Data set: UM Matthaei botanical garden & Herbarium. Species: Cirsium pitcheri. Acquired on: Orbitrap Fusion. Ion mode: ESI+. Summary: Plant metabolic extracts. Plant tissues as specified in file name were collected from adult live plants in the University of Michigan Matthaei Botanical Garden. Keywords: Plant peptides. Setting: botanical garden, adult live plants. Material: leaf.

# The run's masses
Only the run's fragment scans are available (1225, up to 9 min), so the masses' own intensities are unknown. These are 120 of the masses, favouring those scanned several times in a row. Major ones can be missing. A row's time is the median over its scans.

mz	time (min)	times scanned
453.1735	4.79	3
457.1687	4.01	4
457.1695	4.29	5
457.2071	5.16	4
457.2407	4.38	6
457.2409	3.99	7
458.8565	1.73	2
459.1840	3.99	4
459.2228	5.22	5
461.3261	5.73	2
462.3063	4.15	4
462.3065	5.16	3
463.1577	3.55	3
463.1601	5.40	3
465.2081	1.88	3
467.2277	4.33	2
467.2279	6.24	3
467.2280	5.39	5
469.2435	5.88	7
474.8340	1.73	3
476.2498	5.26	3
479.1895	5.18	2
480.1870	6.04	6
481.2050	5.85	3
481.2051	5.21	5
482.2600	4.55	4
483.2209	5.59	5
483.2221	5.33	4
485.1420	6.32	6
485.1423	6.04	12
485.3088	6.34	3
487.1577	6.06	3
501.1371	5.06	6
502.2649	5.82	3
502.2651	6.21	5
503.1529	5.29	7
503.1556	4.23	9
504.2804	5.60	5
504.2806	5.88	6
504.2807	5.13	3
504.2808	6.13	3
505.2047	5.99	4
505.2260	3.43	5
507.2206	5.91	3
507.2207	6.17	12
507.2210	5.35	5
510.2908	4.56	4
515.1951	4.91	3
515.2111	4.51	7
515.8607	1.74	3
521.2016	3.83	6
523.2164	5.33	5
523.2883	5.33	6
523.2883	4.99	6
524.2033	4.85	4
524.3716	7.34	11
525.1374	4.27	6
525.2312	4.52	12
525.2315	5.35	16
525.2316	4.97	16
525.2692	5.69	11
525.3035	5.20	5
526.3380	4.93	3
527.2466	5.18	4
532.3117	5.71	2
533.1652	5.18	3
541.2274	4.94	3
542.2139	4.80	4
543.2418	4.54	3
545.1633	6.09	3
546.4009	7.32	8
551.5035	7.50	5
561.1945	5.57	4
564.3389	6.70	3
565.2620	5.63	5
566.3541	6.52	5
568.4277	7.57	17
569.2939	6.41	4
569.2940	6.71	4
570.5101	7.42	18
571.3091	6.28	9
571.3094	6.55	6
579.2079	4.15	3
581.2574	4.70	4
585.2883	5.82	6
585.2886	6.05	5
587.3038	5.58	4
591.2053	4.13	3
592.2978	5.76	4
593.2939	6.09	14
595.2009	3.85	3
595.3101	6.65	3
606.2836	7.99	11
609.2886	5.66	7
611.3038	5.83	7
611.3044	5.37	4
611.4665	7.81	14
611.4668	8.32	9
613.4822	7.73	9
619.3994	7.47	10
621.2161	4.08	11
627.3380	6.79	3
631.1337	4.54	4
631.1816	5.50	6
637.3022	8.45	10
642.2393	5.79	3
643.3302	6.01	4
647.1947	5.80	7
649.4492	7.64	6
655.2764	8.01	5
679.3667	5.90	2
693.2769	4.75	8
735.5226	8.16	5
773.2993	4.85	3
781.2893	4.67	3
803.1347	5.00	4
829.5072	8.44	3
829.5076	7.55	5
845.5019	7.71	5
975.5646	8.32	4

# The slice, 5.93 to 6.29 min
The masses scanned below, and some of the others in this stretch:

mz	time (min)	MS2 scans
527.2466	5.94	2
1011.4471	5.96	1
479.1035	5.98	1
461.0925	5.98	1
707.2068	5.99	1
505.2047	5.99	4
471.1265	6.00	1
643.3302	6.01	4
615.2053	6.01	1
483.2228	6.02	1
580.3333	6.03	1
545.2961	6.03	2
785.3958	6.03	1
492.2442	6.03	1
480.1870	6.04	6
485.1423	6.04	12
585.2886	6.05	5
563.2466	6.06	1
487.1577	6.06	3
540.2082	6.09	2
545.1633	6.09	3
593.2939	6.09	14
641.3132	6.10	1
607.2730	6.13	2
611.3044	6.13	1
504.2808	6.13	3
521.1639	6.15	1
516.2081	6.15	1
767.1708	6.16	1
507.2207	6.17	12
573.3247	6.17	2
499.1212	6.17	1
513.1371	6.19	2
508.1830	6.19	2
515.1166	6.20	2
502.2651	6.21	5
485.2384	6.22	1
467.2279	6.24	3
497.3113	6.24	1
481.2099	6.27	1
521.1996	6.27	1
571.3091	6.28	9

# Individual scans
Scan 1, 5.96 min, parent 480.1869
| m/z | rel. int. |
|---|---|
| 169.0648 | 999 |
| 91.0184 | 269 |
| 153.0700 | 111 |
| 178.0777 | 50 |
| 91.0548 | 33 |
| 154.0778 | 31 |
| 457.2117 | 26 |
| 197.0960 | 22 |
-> Ion formula probably C23H30NO10+. This ion alone may not settle the call.
Fragment ions:
153.0700: C12H9+
169.0648: C12H9O+

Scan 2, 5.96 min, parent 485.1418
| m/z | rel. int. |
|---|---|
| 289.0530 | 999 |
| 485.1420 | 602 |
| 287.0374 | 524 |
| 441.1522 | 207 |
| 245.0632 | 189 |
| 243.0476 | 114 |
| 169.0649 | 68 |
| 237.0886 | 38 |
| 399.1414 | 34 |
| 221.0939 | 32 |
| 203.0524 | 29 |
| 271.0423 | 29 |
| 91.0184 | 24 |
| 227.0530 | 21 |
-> C23H26NaO10+; most likely C23H26O10 as [M+Na]+. No structure assigned.
Possible structures for C23H26O10 [M+Na]+ (probability):
CC#CC#CC#CC=CC=CC(CCO)OC1OC(COC(=O)CC(=O)O)C(O)C(O)C1O (in silico): 13%
other: 87%
Fragment ions:
169.0649: C12H9O+
243.0476: C8H12NaO7+
245.0632: C8H14NaO7+
287.0374: C9H12NaO9+
289.0530: C9H14NaO9+
441.1522: C22H26NaO8+ (CO2 lost)
485.1420: C23H26NaO10+ precursor

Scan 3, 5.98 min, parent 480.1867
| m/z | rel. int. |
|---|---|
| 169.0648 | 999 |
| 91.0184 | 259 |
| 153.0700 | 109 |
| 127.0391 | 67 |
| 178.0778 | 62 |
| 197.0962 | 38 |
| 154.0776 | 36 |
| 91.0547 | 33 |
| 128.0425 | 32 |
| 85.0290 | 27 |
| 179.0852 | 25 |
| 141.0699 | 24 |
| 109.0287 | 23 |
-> Comes out with scan 2, and the two masses fit one molecule, C23H26O10, as [M+Na]+ there and [M+NH4]+ here. That would make the ion C23H30NO10+.
Fragment ions:
127.0391: C6H7O3+
153.0700: C12H9+
169.0648: C12H9O+

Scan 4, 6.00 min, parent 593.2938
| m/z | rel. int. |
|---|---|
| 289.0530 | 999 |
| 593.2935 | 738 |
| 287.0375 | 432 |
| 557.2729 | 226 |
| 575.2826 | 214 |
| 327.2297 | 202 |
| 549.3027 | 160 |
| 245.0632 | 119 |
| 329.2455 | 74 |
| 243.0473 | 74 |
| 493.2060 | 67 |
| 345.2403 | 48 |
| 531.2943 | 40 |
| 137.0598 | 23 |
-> C29H46NaO11+; most likely C29H46O11 as [M+Na]+. No structure assigned. Class: Prenol lipids.
Fragment ions:
243.0473: C8H12NaO7+
245.0632: C8H14NaO7+
287.0375: C9H12NaO9+
289.0530: C9H14NaO9+
327.2297: C20H32NaO2+
329.2455: C20H34NaO2+
345.2403: C20H34NaO3+
493.2060: C23H34NaO10+
531.2943: C28H44NaO8+ (CH2O3 lost)
549.3027: C28H46NaO9+ (CO2 lost)
575.2826: C29H44NaO10+ (H2O lost)
593.2935: C29H46NaO11+ precursor

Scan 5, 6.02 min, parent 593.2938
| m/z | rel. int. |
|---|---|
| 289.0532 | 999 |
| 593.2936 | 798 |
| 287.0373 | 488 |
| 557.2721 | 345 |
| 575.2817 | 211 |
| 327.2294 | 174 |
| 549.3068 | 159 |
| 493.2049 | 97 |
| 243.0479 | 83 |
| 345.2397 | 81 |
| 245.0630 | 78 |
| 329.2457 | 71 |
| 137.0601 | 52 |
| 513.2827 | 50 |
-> C29H46NaO11+; most likely C29H46O11 as [M+Na]+. No structure assigned. Class: Prenol lipids.
Fragment ions:
137.0601: C8H9O2+
243.0479: C8H12NaO7+
245.0630: C8H14NaO7+
287.0373: C9H12NaO9+
289.0532: C9H14NaO9+
327.2294: C20H32NaO2+
329.2457: C20H34NaO2+
345.2397: C20H34NaO3+
493.2049: C23H34NaO10+
513.2827: C28H42NaO7+ (CH4O4 lost)
549.3068: C28H46NaO9+ (CO2 lost)
575.2817: C29H44NaO10+ (H2O lost)
593.2936: C29H46NaO11+ precursor

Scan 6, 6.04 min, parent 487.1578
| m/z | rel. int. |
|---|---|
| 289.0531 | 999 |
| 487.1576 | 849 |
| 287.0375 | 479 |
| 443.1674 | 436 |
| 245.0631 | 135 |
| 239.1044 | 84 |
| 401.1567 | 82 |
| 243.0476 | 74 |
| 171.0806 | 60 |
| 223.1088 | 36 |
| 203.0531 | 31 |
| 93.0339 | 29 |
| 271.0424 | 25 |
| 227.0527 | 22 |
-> C23H28NaO10+; most likely C23H28O10 as [M+Na]+. No structure assigned.
Fragment ions:
171.0806: C12H11O+
239.1044: C14H16NaO2+
243.0476: C8H12NaO7+
245.0631: C8H14NaO7+
287.0375: C9H12NaO9+
289.0531: C9H14NaO9+
401.1567: C20H26NaO7+ (C3H2O3 lost)
443.1674: C22H28NaO8+ (CO2 lost)
487.1576: C23H28NaO10+ precursor

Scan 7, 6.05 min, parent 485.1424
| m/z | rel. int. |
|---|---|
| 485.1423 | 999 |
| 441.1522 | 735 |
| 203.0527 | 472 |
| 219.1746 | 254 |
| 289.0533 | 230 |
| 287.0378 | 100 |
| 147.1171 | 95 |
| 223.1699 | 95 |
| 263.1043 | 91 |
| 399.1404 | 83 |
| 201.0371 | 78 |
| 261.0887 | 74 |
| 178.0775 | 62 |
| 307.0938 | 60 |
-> C23H26NaO10+; most likely C23H26O10 as [M+Na]+. No structure assigned.
Fragment ions:
147.1171: C11H15+
201.0371: C6H10NaO6+
203.0527: C6H12NaO6+
219.1746: C15H23O+
261.0887: C16H14NaO2+
263.1043: C16H16NaO2+
287.0378: C9H12NaO9+
289.0533: C9H14NaO9+
307.0938: C17H16NaO4+
399.1404: C20H24NaO7+ (C3H2O3 lost)
441.1522: C22H26NaO8+ (CO2 lost)
485.1423: C23H26NaO10+ precursor

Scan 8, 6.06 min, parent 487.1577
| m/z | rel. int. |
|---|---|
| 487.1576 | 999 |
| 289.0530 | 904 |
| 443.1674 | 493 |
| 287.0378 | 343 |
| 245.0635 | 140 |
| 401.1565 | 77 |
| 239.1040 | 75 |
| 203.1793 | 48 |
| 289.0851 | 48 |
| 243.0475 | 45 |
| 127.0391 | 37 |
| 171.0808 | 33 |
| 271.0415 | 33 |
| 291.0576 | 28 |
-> C23H28NaO10+; most likely C23H28O10 as [M+Na]+. No structure assigned. Class: Fatty Acyls.
Fragment ions:
127.0391: C6H7O3+
203.1793: C15H23+
239.1040: C14H16NaO2+
243.0475: C8H12NaO7+
245.0635: C8H14NaO7+
287.0378: C9H12NaO9+
289.0530: C9H14NaO9+
289.0851: C17H14NaO3+
401.1565: C20H26NaO7+ (C3H2O3 lost)
443.1674: C22H28NaO8+ (CO2 lost)
487.1576: C23H28NaO10+ precursor

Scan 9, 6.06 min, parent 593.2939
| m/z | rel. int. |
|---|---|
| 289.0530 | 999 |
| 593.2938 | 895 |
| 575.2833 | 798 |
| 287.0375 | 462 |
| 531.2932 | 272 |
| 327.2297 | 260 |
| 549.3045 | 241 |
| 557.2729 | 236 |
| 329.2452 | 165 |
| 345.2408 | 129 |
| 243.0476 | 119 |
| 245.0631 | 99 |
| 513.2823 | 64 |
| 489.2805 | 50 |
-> C29H46NaO11+; most likely C29H46O11 as [M+Na]+. No structure assigned. Class: Prenol lipids.
Fragment ions:
243.0476: C8H12NaO7+
245.0631: C8H14NaO7+
287.0375: C9H12NaO9+
289.0530: C9H14NaO9+
327.2297: C20H32NaO2+
329.2452: C20H34NaO2+
345.2408: C20H34NaO3+
489.2805: C26H42NaO7+
513.2823: C28H42NaO7+ (CH4O4 lost)
531.2932: C28H44NaO8+ (CH2O3 lost)
549.3045: C28H46NaO9+ (CO2 lost)
575.2833: C29H44NaO10+ (H2O lost)
593.2938: C29H46NaO11+ precursor

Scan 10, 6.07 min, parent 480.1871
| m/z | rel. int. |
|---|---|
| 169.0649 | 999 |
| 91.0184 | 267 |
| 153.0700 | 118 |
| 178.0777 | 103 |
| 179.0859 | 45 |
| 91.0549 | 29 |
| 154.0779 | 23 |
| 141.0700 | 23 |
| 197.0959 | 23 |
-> Elutes with scan 2, and together they fit one molecule, C23H26O10, as [M+Na]+ there and [M+NH4]+ here. So this ion is probably C23H30NO10+.
Fragment ions:
153.0700: C12H9+
169.0649: C12H9O+
178.0777: C14H10+•
179.0859: C14H11+

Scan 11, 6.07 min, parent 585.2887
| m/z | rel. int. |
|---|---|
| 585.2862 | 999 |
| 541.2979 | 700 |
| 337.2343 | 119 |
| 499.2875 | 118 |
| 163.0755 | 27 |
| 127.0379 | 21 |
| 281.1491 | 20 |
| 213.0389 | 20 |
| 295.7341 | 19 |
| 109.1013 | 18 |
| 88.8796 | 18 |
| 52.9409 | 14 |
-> C27H46NaO12+; most likely C27H46O12 as [M+Na]+. No structure assigned.
Fragment ions:
337.2343: C18H34NaO4+
499.2875: C24H44NaO9+ (C3H2O3 lost)
541.2979: C26H46NaO10+ (CO2 lost)
585.2862: C27H46NaO12+ precursor

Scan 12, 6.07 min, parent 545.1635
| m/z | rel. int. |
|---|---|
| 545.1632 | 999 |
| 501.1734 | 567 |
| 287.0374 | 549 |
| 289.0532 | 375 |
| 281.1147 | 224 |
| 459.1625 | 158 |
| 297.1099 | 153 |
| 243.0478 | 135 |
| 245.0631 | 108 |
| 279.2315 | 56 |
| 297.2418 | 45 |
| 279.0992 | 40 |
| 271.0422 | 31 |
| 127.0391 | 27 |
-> C25H30NaO12+; most likely C25H30O12 as [M+Na]+. No structure assigned.
Possible structures for C25H30O12 [M+Na]+ (probability):
COc1ccc(C2=COC3CC(OC4OC(COC(=O)CC(=O)O)C(O)C(O)C4O)CCC3C2=O)cc1: 13%
CC=C1C(=O)OC2C1CCC(C)=C1C(=O)C=C(COC3OC(COC(=O)CC(=O)O)C(O)C(O)C3O)C12 (in silico): 3%
other: 84%
Fragment ions:
127.0391: C6H7O3+
243.0478: C8H12NaO7+
245.0631: C8H14NaO7+
271.0422: C9H12NaO8+
279.0992: C16H16NaO3+
281.1147: C16H18NaO3+
287.0374: C9H12NaO9+
289.0532: C9H14NaO9+
297.1099: C16H18NaO4+
459.1625: C22H28NaO9+ (C3H2O3 lost)
501.1734: C24H30NaO10+ (CO2 lost)
545.1632: C25H30NaO12+ precursor

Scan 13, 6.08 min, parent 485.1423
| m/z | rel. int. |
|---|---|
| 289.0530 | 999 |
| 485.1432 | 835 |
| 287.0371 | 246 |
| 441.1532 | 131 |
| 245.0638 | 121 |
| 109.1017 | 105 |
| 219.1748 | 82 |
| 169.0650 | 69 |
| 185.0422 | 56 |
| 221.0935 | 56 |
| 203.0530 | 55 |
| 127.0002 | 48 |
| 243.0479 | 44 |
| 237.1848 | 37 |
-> C23H26NaO10+; most likely C23H26O10 as [M+Na]+. No structure assigned.
Possible structures for C23H26O10 [M+Na]+ (probability):
CC#CC#CC#CC=CC=CC(CCO)OC1OC(COC(=O)CC(=O)O)C(O)C(O)C1O (in silico): 13%
other: 87%
Fragment ions:
109.1017: C8H13+
127.0002: C3H4NaO4+
169.0650: C12H9O+
185.0422: C6H10NaO5+
203.0530: C6H12NaO6+
219.1748: C15H23O+
221.0935: C14H14NaO+
243.0479: C8H12NaO7+
245.0638: C8H14NaO7+
287.0371: C9H12NaO9+
289.0530: C9H14NaO9+
441.1532: C22H26NaO8+ (CO2 lost)
485.1432: C23H26NaO10+ precursor

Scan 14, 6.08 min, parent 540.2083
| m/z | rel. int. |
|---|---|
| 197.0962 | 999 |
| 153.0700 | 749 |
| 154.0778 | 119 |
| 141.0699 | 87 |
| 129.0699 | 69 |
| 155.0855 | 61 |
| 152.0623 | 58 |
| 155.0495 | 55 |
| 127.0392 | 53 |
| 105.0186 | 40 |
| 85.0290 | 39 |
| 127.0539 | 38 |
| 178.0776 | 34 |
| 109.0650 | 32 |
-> Comes out with scan 12, and the two masses fit one molecule, C25H30O12, as [M+Na]+ there and [M+NH4]+ here. So this ion is probably C25H34NO12+.
Fragment ions:
105.0186: C3H5O4+
127.0392: C6H7O3+
129.0699: C10H9+
141.0699: C11H9+
153.0700: C12H9+
154.0778: C12H10+•
155.0495: C11H7O+
155.0855: C12H11+
197.0962: C14H13O+

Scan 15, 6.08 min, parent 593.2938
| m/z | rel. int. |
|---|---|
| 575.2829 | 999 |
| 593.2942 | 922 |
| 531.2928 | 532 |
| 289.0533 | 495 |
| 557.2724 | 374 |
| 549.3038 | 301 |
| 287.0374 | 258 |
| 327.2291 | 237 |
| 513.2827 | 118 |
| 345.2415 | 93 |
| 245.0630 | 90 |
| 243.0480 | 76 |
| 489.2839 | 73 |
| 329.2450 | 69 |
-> C29H46NaO11+; most likely C29H46O11 as [M+Na]+. No structure assigned.
Fragment ions:
243.0480: C8H12NaO7+
245.0630: C8H14NaO7+
287.0374: C9H12NaO9+
289.0533: C9H14NaO9+
327.2291: C20H32NaO2+
329.2450: C20H34NaO2+
513.2827: C28H42NaO7+ (CH4O4 lost)
531.2928: C28H44NaO8+ (CH2O3 lost)
549.3038: C28H46NaO9+ (CO2 lost)
575.2829: C29H44NaO10+ (H2O lost)
593.2942: C29H46NaO11+ precursor

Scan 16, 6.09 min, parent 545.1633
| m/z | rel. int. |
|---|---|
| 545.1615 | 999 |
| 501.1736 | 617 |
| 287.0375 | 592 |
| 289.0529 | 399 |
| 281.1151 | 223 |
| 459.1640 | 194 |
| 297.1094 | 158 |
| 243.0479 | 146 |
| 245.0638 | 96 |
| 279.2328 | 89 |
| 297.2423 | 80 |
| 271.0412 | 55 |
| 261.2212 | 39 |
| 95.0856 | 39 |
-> C25H30NaO12+; most likely C25H30O12 as [M+Na]+. No structure assigned.
Possible structures for C25H30O12 [M+Na]+ (probability):
COc1ccc(C2=COC3CC(OC4OC(COC(=O)CC(=O)O)C(O)C(O)C4O)CCC3C2=O)cc1: 13%
CC=C1C(=O)OC2C1CCC(C)=C1C(=O)C=C(COC3OC(COC(=O)CC(=O)O)C(O)C(O)C3O)C12 (in silico): 3%
other: 84%
Fragment ions:
95.0856: C7H11+
243.0479: C8H12NaO7+
245.0638: C8H14NaO7+
281.1151: C16H18NaO3+
287.0375: C9H12NaO9+
289.0529: C9H14NaO9+
297.1094: C16H18NaO4+
459.1640: C22H28NaO9+ (C3H2O3 lost)
501.1736: C24H30NaO10+ (CO2 lost)
545.1615: C25H30NaO12+ precursor

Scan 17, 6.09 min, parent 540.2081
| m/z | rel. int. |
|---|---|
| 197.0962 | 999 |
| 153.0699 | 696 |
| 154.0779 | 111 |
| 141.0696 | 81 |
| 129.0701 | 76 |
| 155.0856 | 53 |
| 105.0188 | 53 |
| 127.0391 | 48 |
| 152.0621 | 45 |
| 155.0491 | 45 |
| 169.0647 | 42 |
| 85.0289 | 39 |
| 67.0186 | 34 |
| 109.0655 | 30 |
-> Elutes with scan 12, and together they fit one molecule, C25H30O12, as [M+Na]+ there and [M+NH4]+ here. So this ion is probably C25H34NO12+.
Fragment ions:
105.0188: C3H5O4+
127.0391: C6H7O3+
129.0701: C10H9+
141.0696: C11H9+
153.0699: C12H9+
154.0779: C12H10+•
155.0491: C11H7O+
155.0856: C12H11+
169.0647: C12H9O+
197.0962: C14H13O+

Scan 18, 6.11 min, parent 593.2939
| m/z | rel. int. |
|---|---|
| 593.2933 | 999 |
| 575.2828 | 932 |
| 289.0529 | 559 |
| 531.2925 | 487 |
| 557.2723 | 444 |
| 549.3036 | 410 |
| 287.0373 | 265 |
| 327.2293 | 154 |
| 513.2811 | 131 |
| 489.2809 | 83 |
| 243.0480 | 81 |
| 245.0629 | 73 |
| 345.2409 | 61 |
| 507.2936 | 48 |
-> C29H46NaO11+; most likely C29H46O11 as [M+Na]+. No structure assigned. Class: Prenol lipids.
Fragment ions:
243.0480: C8H12NaO7+
245.0629: C8H14NaO7+
287.0373: C9H12NaO9+
289.0529: C9H14NaO9+
327.2293: C20H32NaO2+
345.2409: C20H34NaO3+
489.2809: C26H42NaO7+
507.2936: C26H44NaO8+ (C3H2O3 lost)
513.2811: C28H42NaO7+ (CH4O4 lost)
531.2925: C28H44NaO8+ (CH2O3 lost)
549.3036: C28H46NaO9+ (CO2 lost)
575.2828: C29H44NaO10+ (H2O lost)
593.2933: C29H46NaO11+ precursor

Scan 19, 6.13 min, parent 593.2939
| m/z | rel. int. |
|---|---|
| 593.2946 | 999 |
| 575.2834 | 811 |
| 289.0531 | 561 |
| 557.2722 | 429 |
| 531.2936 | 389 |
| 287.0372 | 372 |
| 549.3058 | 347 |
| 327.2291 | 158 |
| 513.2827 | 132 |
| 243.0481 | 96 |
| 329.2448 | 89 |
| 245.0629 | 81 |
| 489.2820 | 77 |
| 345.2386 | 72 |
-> C29H46NaO11+; most likely C29H46O11 as [M+Na]+. No structure assigned. Class: Prenol lipids.
Fragment ions:
243.0481: C8H12NaO7+
245.0629: C8H14NaO7+
287.0372: C9H12NaO9+
289.0531: C9H14NaO9+
327.2291: C20H32NaO2+
329.2448: C20H34NaO2+
345.2386: C20H34NaO3+
489.2820: C26H42NaO7+
513.2827: C28H42NaO7+ (CH4O4 lost)
531.2936: C28H44NaO8+ (CH2O3 lost)
549.3058: C28H46NaO9+ (CO2 lost)
575.2834: C29H44NaO10+ (H2O lost)
593.2946: C29H46NaO11+ precursor

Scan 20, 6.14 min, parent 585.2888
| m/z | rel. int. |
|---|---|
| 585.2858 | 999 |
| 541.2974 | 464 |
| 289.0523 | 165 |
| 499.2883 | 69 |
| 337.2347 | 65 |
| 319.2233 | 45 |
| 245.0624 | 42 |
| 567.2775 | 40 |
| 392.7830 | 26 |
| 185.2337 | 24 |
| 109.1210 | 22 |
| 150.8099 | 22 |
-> C27H46NaO12+; most likely C27H46O12 as [M+Na]+. No structure assigned. Class: Fatty Acyls.
Fragment ions:
245.0624: C8H14NaO7+
289.0523: C9H14NaO9+
319.2233: C18H32NaO3+
337.2347: C18H34NaO4+
499.2883: C24H44NaO9+ (C3H2O3 lost)
541.2974: C26H46NaO10+ (CO2 lost)
567.2775: C27H44NaO11+ (H2O lost)
585.2858: C27H46NaO12+ precursor

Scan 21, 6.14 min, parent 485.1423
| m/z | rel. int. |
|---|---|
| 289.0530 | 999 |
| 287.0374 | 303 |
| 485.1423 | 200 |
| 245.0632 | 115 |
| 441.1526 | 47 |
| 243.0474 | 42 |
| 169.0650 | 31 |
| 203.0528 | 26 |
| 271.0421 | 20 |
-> C23H26NaO10+; most likely C23H26O10 as [M+Na]+. No structure assigned.
Possible structures for C23H26O10 [M+Na]+ (probability):
CC#CC#CC#CC=CC=CC(CCO)OC1OC(COC(=O)CC(=O)O)C(O)C(O)C1O (in silico): 13%
other: 87%
Fragment ions:
243.0474: C8H12NaO7+
245.0632: C8H14NaO7+
287.0374: C9H12NaO9+
289.0530: C9H14NaO9+
441.1526: C22H26NaO8+ (CO2 lost)
485.1423: C23H26NaO10+ precursor

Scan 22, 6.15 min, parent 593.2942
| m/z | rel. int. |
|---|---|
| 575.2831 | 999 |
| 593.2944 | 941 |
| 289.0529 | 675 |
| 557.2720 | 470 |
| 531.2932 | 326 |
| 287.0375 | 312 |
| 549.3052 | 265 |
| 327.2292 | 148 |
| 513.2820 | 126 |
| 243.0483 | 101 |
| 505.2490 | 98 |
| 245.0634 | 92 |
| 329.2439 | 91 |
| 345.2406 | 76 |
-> C29H46NaO11+; most likely C29H46O11 as [M+Na]+. No structure assigned. Class: Prenol lipids.
Fragment ions:
243.0483: C8H12NaO7+
245.0634: C8H14NaO7+
287.0375: C9H12NaO9+
289.0529: C9H14NaO9+
327.2292: C20H32NaO2+
329.2439: C20H34NaO2+
345.2406: C20H34NaO3+
513.2820: C28H42NaO7+ (CH4O4 lost)
531.2932: C28H44NaO8+ (CH2O3 lost)
549.3052: C28H46NaO9+ (CO2 lost)
575.2831: C29H44NaO10+ (H2O lost)
593.2944: C29H46NaO11+ precursor

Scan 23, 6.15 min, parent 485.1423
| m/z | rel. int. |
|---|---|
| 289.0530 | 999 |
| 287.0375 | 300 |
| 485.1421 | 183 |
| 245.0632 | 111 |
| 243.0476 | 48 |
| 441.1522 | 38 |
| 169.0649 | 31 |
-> C23H26NaO10+; most likely C23H26O10 as [M+Na]+. No structure assigned.
Possible structures for C23H26O10 [M+Na]+ (probability):
CC#CC#CC#CC=CC=CC(CCO)OC1OC(COC(=O)CC(=O)O)C(O)C(O)C1O (in silico): 13%
other: 87%
Fragment ions:
243.0476: C8H12NaO7+
245.0632: C8H14NaO7+
287.0375: C9H12NaO9+
289.0530: C9H14NaO9+
485.1421: C23H26NaO10+ precursor

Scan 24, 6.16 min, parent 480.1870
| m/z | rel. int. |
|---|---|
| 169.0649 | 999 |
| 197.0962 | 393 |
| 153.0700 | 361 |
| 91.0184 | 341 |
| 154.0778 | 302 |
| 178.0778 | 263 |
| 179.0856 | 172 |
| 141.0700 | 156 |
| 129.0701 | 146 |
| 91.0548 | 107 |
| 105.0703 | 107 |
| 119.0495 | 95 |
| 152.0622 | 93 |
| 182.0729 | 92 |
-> Appears at about the same time as scan 2, and together they fit one molecule, C23H26O10, as [M+Na]+ there and [M+NH4]+ here. So this ion is probably C23H30NO10+.
Fragment ions:
91.0548: C7H7+
105.0703: C8H9+
119.0495: C8H7O+
129.0701: C10H9+
141.0700: C11H9+
153.0700: C12H9+
154.0778: C12H10+•
169.0649: C12H9O+
178.0778: C14H10+•
179.0856: C14H11+
197.0962: C14H13O+

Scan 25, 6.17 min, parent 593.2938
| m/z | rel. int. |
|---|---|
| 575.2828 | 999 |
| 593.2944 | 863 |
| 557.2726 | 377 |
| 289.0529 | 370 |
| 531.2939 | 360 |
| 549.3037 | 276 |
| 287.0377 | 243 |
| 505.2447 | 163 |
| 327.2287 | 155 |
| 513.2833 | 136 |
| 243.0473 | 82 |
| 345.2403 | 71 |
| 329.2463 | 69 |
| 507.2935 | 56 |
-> C29H46NaO11+; most likely C29H46O11 as [M+Na]+. No structure assigned. Class: Prenol lipids.
Fragment ions:
243.0473: C8H12NaO7+
287.0377: C9H12NaO9+
289.0529: C9H14NaO9+
327.2287: C20H32NaO2+
345.2403: C20H34NaO3+
505.2447: C27H37O9+
507.2935: C26H44NaO8+ (C3H2O3 lost)
513.2833: C28H42NaO7+ (CH4O4 lost)
531.2939: C28H44NaO8+ (CH2O3 lost)
549.3037: C28H46NaO9+ (CO2 lost)
575.2828: C29H44NaO10+ (H2O lost)
593.2944: C29H46NaO11+ precursor

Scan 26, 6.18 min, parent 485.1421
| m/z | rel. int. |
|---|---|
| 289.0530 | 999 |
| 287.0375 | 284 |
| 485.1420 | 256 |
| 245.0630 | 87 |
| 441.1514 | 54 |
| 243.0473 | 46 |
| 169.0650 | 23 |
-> C23H26NaO10+; most likely C23H26O10 as [M+Na]+. No structure assigned.
Possible structures for C23H26O10 [M+Na]+ (probability):
CC#CC#CC#CC=CC=CC(CCO)OC1OC(COC(=O)CC(=O)O)C(O)C(O)C1O (in silico): 13%
other: 87%
Fragment ions:
243.0473: C8H12NaO7+
245.0630: C8H14NaO7+
287.0375: C9H12NaO9+
289.0530: C9H14NaO9+
441.1514: C22H26NaO8+ (CO2 lost)
485.1420: C23H26NaO10+ precursor

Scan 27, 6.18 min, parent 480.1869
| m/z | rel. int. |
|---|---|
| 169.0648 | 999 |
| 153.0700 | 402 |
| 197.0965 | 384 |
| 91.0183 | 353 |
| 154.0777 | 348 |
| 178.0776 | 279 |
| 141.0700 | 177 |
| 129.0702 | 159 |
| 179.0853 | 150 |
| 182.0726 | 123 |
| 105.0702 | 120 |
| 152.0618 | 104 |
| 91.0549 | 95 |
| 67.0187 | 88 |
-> This mass peaks at the same time as that of scan 2, and the two masses fit one molecule, C23H26O10, as [M+Na]+ there and [M+NH4]+ here. That would make the ion C23H30NO10+.
Fragment ions:
67.0187: C4H3O+
91.0549: C7H7+
105.0702: C8H9+
129.0702: C10H9+
141.0700: C11H9+
152.0618: C12H8+•
153.0700: C12H9+
154.0777: C12H10+•
169.0648: C12H9O+
178.0776: C14H10+•
179.0853: C14H11+
182.0726: C13H10O+•
197.0965: C14H13O+

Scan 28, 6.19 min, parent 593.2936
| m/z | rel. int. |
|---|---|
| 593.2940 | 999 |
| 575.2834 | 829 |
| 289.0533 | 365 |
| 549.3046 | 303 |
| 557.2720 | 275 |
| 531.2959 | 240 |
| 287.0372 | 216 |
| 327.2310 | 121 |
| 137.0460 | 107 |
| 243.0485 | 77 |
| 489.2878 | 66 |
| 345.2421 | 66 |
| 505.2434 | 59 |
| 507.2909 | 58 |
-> C29H46NaO11+; most likely C29H46O11 as [M+Na]+. No structure assigned. Class: Prenol lipids.
Fragment ions:
243.0485: C8H12NaO7+
287.0372: C9H12NaO9+
289.0533: C9H14NaO9+
507.2909: C26H44NaO8+ (C3H2O3 lost)
531.2959: C28H44NaO8+ (CH2O3 lost)
549.3046: C28H46NaO9+ (CO2 lost)
575.2834: C29H44NaO10+ (H2O lost)
593.2940: C29H46NaO11+ precursor

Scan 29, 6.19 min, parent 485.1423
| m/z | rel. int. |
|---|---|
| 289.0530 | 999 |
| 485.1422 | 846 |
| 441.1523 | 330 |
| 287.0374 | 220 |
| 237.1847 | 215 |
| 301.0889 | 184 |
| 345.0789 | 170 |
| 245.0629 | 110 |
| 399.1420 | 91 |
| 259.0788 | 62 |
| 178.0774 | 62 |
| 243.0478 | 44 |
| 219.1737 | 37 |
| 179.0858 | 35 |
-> C23H26NaO10+; most likely C23H26O10 as [M+Na]+. No structure assigned.
Possible structures for C23H26O10 [M+Na]+ (probability):
CC#CC#CC#CC=CC=CC(CCO)OC1OC(COC(=O)CC(=O)O)C(O)C(O)C1O (in silico): 13%
other: 87%
Fragment ions:
243.0478: C8H12NaO7+
245.0629: C8H14NaO7+
259.0788: C9H16NaO7+
287.0374: C9H12NaO9+
289.0530: C9H14NaO9+
301.0889: C11H18NaO8+
345.0789: C12H18NaO10+
399.1420: C20H24NaO7+ (C3H2O3 lost)
441.1523: C22H26NaO8+ (CO2 lost)
485.1422: C23H26NaO10+ precursor

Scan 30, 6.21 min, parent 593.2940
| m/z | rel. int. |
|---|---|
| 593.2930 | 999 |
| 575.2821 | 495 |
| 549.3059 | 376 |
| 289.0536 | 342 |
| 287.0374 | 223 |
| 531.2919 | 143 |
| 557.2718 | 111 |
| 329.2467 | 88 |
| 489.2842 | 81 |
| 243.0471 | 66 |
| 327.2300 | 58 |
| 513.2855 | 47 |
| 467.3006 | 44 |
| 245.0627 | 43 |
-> C29H46NaO11+; most likely C29H46O11 as [M+Na]+. No structure assigned. Class: Prenol lipids.
Fragment ions:
243.0471: C8H12NaO7+
245.0627: C8H14NaO7+
287.0374: C9H12NaO9+
289.0536: C9H14NaO9+
327.2300: C20H32NaO2+
513.2855: C28H42NaO7+ (CH4O4 lost)
531.2919: C28H44NaO8+ (CH2O3 lost)
549.3059: C28H46NaO9+ (CO2 lost)
575.2821: C29H44NaO10+ (H2O lost)
593.2930: C29H46NaO11+ precursor

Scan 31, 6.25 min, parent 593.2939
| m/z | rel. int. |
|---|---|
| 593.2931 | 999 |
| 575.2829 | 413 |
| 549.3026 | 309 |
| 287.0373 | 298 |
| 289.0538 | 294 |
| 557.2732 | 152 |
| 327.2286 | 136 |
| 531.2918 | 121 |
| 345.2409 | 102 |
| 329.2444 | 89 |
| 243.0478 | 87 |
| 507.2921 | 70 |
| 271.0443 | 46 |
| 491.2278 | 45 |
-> C29H46NaO11+; most likely C29H46O11 as [M+Na]+. No structure assigned.
Fragment ions:
243.0478: C8H12NaO7+
271.0443: C11H11O8+
287.0373: C9H12NaO9+
289.0538: C9H14NaO9+
327.2286: C20H32NaO2+
329.2444: C20H34NaO2+
507.2921: C26H44NaO8+ (C3H2O3 lost)
531.2918: C28H44NaO8+ (CH2O3 lost)
549.3026: C28H46NaO9+ (CO2 lost)
575.2829: C29H44NaO10+ (H2O lost)
593.2931: C29H46NaO11+ precursor

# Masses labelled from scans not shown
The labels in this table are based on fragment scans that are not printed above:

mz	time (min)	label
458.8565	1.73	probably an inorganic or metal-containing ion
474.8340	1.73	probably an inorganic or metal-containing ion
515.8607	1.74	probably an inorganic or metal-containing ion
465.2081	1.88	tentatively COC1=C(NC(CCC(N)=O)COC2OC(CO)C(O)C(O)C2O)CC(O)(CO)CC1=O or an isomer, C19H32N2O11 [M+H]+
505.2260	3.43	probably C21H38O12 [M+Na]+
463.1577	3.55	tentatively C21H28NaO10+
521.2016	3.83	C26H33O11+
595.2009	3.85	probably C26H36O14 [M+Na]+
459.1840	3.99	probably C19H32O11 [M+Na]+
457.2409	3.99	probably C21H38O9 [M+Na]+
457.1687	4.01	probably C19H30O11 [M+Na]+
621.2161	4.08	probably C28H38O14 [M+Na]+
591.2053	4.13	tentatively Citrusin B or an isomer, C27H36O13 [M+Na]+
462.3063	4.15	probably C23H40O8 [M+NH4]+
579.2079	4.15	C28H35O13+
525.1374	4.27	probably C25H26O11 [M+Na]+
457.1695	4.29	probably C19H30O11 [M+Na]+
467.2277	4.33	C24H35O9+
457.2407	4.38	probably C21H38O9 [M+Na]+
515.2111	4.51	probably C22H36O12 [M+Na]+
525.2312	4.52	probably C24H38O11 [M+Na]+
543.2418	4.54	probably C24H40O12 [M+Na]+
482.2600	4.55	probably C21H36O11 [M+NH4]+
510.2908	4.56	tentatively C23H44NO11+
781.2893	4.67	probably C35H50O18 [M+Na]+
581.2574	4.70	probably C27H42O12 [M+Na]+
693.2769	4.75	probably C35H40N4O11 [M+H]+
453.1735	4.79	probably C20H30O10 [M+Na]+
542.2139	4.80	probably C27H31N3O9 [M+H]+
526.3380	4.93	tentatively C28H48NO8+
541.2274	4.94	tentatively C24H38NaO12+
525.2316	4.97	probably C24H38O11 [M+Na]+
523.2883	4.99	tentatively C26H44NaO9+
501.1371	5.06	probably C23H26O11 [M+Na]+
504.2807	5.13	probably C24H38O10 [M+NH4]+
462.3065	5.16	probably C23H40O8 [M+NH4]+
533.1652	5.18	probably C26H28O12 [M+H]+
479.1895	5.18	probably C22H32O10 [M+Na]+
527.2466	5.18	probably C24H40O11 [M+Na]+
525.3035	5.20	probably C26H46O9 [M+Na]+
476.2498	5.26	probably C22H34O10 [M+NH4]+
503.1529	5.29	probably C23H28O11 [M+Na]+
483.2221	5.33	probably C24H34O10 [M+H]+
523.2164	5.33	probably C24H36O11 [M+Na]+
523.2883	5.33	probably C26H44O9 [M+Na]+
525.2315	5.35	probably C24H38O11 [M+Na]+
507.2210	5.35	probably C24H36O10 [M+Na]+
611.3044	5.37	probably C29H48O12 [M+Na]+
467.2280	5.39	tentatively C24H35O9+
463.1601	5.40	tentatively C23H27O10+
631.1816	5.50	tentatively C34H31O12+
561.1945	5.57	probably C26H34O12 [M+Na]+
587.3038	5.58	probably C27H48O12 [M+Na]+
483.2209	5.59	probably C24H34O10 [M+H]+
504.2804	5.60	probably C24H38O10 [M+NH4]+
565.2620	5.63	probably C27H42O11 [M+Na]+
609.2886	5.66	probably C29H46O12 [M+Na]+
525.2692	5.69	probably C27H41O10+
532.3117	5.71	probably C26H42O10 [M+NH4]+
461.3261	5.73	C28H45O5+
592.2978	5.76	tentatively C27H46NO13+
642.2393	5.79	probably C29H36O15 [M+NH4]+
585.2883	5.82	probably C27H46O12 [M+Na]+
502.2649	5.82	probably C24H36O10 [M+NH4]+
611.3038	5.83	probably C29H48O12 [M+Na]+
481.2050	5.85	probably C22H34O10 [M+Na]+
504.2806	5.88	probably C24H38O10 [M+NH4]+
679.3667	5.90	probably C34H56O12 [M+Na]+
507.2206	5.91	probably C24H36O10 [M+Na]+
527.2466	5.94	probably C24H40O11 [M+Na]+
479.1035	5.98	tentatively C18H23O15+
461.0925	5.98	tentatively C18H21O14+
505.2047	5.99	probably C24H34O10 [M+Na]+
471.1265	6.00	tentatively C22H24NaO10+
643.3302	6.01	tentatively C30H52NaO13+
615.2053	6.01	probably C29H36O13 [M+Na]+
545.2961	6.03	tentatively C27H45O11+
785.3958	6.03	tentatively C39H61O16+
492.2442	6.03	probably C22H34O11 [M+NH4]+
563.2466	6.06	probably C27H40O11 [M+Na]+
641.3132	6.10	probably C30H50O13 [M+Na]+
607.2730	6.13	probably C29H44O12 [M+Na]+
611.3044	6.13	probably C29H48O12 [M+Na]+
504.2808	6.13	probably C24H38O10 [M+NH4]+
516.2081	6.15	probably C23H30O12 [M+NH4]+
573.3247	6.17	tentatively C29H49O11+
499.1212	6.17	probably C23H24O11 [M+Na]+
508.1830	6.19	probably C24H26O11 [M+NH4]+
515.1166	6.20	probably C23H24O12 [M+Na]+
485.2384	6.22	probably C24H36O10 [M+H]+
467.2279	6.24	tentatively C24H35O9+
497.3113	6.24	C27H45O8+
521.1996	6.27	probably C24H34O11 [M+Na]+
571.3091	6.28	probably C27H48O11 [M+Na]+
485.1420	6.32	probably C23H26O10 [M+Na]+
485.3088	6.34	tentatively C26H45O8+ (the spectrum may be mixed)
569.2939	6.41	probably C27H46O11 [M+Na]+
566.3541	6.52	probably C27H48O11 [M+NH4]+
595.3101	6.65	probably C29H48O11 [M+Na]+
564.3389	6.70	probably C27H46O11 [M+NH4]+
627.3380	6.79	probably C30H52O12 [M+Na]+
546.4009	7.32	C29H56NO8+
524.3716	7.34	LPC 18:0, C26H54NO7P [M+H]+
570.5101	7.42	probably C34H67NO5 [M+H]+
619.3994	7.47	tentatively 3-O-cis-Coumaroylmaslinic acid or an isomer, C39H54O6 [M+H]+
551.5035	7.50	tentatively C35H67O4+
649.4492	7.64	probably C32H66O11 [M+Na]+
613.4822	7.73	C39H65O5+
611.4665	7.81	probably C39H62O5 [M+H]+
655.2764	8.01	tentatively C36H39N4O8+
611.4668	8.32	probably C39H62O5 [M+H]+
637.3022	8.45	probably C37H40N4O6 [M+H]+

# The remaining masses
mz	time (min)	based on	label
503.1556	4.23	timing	probably [M+H]+ of the molecule that gives 525.1374 (C25H26O11)
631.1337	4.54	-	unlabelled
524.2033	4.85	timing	probably [M+H-H2O]+ of the molecule that gives 542.2139 (C27H31N3O9)
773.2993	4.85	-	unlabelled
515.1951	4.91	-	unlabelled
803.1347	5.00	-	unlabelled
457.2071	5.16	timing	probably [M+H]+ of the molecule that gives 479.1895 (C22H32O10)
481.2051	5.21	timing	probably [M+Na]+ of the molecule that gives 476.2498 (C22H34O10)
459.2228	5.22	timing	probably [M+H]+ of the molecule that gives 476.2498 (C22H34O10)
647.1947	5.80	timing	probably [M+Na]+ of the molecule that gives 642.2393 (C29H36O15)
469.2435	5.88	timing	probably [M+H-H2O]+ of the molecule that gives 504.2806 (C24H38O10)
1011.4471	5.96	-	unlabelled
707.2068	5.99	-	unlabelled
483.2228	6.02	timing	probably [M+H]+ of the molecule that gives 505.2047 (C24H34O10)
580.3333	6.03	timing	probably [M+NH4]+ of the molecule that gives 585.2886 (C27H46O12)
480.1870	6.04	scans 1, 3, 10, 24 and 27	probably C23H26O10 [M+NH4]+
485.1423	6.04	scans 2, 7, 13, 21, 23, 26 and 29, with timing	probably [M+Na]+ of the molecule that gives 480.1870 (C23H26O10)
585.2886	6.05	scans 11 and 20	probably C27H46O12 [M+Na]+
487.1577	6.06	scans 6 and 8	probably C23H28O10 [M+Na]+
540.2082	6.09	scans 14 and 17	probably C25H30O12 [M+NH4]+
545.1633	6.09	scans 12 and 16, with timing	probably [M+Na]+ of the molecule that gives 540.2082 (C25H30O12)
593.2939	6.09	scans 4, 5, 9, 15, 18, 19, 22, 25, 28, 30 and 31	probably C29H46O11 [M+Na]+
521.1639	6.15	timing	probably [M+Na]+ of the molecule that gives 516.2081 (C23H30O12)
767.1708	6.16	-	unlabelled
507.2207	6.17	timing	probably [M+Na]+ of the molecule that gives 485.2384 (C24H36O10)
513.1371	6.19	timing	probably [M+Na]+ of the molecule that gives 508.1830 (C24H26O11)
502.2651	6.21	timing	probably [M+NH4]+ of the molecule that gives 485.2384 (C24H36O10)
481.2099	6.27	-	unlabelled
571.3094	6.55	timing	probably [M+Na]+ of the molecule that gives 566.3541 (C27H48O11)
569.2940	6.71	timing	probably [M+Na]+ of the molecule that gives 564.3389 (C27H46O11)
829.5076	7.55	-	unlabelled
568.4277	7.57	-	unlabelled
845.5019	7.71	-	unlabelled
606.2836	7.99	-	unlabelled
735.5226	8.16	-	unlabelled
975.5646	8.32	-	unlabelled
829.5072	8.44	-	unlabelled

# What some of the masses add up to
- At 4.27 min, 2 masses probably come from one molecule, C25H26O11: 525.1374 [M+Na]+ and 503.1556 [M+H]+.
- At 4.80 min, 2 masses probably come from one molecule, C27H31N3O9: 542.2139 [M+H]+ and 524.2033 [M+H-H2O]+.
- At 5.18 min, 2 masses probably come from one molecule, C22H32O10: 479.1895 [M+Na]+ and 457.2071 [M+H]+.
- At 5.26 min, 3 masses probably come from one molecule, C22H34O10: 476.2498 [M+NH4]+, 459.2228 [M+H]+ and 481.2051 [M+Na]+.
- At 5.79 min, 2 masses probably come from one molecule, C29H36O15: 642.2393 [M+NH4]+ and 647.1947 [M+Na]+.
- At 5.88 min, 2 masses probably come from one molecule, C24H38O10: 504.2806 [M+NH4]+ and 469.2435 [M+H-H2O]+.
- At 5.99 min, 2 masses probably come from one molecule, C24H34O10: 505.2047 [M+Na]+ and 483.2228 [M+H]+.
- At 6.04 min, 2 masses probably come from one molecule, C23H26O10: 480.1870 [M+NH4]+ and 485.1423 [M+Na]+.
- At 6.05 min, 2 masses probably come from one molecule, C27H46O12: 585.2886 [M+Na]+ and 580.3333 [M+NH4]+.
- At 6.09 min, 2 masses probably come from one molecule, C25H30O12: 540.2082 [M+NH4]+ and 545.1633 [M+Na]+.
- At 6.15 min, 2 masses probably come from one molecule, C23H30O12: 516.2081 [M+NH4]+ and 521.1639 [M+Na]+.
- At 6.19 min, 2 masses probably come from one molecule, C24H26O11: 508.1830 [M+NH4]+ and 513.1371 [M+Na]+.
- At 6.22 min, 3 masses probably come from one molecule, C24H36O10: 485.2384 [M+H]+, 507.2207 [M+Na]+ and 502.2651 [M+NH4]+.
- At 6.52 min, 2 masses probably come from one molecule, C27H48O11: 566.3541 [M+NH4]+ and 571.3094 [M+Na]+.
- At 6.70 min, 2 masses probably come from one molecule, C27H46O11: 564.3389 [M+NH4]+ and 569.2940 [M+Na]+.